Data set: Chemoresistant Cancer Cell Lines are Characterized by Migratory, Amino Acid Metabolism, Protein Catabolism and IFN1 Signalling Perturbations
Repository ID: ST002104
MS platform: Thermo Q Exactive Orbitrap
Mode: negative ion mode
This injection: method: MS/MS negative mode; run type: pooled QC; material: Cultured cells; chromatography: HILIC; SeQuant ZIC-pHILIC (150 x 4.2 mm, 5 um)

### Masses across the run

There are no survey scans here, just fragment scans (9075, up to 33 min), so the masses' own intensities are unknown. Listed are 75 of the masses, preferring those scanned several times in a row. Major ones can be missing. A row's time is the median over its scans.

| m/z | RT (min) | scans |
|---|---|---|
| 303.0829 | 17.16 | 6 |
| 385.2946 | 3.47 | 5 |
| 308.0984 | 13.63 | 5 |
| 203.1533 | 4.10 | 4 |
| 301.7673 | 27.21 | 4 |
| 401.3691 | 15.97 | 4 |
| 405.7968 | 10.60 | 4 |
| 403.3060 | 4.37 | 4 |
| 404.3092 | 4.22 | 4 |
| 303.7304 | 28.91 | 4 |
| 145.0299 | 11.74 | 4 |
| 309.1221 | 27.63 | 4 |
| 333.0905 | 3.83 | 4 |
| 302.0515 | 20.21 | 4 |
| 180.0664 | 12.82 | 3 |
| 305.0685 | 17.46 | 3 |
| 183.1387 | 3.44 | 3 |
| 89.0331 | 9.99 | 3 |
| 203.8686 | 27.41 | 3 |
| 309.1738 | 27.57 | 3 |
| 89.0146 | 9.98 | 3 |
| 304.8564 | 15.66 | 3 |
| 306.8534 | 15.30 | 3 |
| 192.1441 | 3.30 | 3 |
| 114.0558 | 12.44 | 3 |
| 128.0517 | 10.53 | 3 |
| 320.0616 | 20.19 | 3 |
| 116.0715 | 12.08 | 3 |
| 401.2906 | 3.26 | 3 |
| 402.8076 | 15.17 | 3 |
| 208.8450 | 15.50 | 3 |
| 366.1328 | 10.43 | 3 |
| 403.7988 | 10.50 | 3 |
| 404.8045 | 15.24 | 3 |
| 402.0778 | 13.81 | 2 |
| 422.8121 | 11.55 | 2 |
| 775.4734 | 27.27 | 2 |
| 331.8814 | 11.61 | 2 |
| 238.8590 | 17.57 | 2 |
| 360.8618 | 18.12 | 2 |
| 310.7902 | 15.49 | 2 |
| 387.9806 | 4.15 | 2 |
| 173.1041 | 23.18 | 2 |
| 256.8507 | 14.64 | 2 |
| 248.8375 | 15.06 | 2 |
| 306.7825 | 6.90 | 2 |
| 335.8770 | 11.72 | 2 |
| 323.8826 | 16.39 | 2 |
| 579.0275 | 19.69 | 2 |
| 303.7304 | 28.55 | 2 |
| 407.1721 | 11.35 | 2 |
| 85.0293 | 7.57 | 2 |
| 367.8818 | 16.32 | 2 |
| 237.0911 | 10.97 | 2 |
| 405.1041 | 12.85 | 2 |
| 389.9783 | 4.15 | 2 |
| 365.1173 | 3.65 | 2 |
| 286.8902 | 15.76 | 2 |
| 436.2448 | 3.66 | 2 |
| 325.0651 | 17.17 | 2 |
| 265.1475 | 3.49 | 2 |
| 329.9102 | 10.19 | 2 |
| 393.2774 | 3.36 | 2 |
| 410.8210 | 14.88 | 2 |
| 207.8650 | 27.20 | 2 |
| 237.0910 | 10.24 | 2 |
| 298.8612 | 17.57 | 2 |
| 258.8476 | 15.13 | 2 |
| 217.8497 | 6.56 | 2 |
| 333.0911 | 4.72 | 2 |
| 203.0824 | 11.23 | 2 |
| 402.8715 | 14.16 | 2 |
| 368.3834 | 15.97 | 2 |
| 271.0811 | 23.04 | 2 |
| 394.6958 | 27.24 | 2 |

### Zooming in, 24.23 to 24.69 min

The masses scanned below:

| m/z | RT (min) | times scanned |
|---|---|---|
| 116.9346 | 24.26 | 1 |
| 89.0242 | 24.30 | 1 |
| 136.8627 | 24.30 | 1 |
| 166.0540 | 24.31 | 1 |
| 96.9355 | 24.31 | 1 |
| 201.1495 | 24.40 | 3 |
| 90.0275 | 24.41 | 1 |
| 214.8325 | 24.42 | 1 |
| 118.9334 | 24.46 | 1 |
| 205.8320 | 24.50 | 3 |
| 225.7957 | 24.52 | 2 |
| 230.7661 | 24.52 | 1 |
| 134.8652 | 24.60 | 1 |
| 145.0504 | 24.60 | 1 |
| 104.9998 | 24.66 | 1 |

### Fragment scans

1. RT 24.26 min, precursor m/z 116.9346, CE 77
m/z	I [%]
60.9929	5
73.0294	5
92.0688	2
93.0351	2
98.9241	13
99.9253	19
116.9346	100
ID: Reads as inorganic or metal-containing ion. Confidence 0.80. The spectrum may be mixed.

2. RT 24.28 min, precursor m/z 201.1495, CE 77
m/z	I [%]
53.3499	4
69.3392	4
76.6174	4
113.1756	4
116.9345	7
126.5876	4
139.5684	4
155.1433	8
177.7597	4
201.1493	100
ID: Ion formula C11H21O3-; adduct and structure open.

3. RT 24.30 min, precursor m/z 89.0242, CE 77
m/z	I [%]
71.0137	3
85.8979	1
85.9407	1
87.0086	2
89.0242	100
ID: Tentatively Dihydroxyacetone, O=C(CO)CO or a related isomer (C3H6O3, [M-H]-).

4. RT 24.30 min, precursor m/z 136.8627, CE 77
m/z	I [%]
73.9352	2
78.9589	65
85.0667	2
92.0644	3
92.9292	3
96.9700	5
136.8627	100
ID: Reads as inorganic or metal-containing ion. Confidence 0.80.

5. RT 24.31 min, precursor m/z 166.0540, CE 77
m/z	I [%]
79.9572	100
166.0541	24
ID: C5H12NO3S-; most likely C5H13NO3S as [M-H]-. No structure assigned. Confidence 0.82.

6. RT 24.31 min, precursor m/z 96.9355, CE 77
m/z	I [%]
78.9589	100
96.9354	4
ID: Reads as inorganic or metal-containing ion. Confidence 0.80. The spectrum may be mixed.

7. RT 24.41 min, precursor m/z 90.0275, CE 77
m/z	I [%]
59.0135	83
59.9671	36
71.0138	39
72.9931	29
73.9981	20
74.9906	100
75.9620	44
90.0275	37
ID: Unassigned.

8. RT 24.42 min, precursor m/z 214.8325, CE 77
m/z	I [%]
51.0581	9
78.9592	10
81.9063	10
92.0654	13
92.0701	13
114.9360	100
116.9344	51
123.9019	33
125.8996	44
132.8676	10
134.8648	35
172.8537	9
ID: Reads as inorganic or metal-containing ion. Confidence 0.80.

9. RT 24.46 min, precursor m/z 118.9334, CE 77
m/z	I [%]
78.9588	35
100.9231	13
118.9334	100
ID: Reads as inorganic or metal-containing ion. Confidence 0.80.

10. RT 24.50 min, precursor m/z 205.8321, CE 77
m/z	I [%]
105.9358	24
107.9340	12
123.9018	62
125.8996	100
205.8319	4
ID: Reads as inorganic or metal-containing ion. Confidence 0.80.

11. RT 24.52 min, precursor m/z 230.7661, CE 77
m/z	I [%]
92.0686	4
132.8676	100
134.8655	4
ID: Reads as inorganic or metal-containing ion. Confidence 0.80.

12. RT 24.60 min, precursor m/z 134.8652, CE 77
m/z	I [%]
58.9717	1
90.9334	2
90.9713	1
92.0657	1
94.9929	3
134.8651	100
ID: Reads as inorganic or metal-containing ion. Confidence 0.80.

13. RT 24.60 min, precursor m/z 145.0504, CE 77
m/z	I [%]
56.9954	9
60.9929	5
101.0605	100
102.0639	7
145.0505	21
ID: Ion formula C6H9O4-; adduct and structure open. Confidence 1.00.
Peak formulas, by exact mass: 60.9929 CHO3- (loss of C5H8O) | 101.0605 C5H9O2- (loss of CO2) | 145.0505 C6H9O4- precursor

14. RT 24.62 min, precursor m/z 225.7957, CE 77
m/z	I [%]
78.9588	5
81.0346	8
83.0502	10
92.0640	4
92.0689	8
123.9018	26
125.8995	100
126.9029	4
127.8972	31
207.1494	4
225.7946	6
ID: Not annotated.

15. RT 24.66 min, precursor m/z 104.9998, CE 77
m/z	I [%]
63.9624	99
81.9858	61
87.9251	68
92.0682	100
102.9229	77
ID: Reads as inorganic or metal-containing ion. Confidence 0.65.

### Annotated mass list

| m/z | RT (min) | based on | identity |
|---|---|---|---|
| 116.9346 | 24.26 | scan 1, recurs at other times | probably an inorganic or metal-containing ion (perhaps background, or a peak's tail) |
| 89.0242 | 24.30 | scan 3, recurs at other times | tentatively Dihydroxyacetone or an isomer, C3H6O3 [M-H]- (perhaps background, or a peak's tail) |
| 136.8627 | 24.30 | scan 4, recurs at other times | probably an inorganic or metal-containing ion (perhaps background, or a peak's tail) |
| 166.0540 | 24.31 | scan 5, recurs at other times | probably C5H13NO3S [M-H]- (perhaps background, or a peak's tail) |
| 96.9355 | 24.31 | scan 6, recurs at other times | probably an inorganic or metal-containing ion (perhaps background, or a peak's tail) |
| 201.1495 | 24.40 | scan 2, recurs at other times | probably C11H21O3- (perhaps background, or a peak's tail) |
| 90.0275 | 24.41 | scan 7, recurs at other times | not assigned (perhaps background, or a peak's tail) |
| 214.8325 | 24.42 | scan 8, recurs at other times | probably an inorganic or metal-containing ion (perhaps background, or a peak's tail) |
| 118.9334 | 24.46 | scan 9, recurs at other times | probably an inorganic or metal-containing ion (perhaps background, or a peak's tail) |
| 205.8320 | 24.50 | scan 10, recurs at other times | probably an inorganic or metal-containing ion (perhaps background, or a peak's tail) |
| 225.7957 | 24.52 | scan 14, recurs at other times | not assigned (perhaps background, or a peak's tail) |
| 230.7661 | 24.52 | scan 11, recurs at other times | probably an inorganic or metal-containing ion (perhaps background, or a peak's tail) |
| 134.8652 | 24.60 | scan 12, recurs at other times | probably an inorganic or metal-containing ion (perhaps background, or a peak's tail) |
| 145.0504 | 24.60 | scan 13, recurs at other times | C6H9O4- (perhaps background, or a peak's tail) |
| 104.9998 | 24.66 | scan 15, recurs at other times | probably an inorganic or metal-containing ion (perhaps background, or a peak's tail) |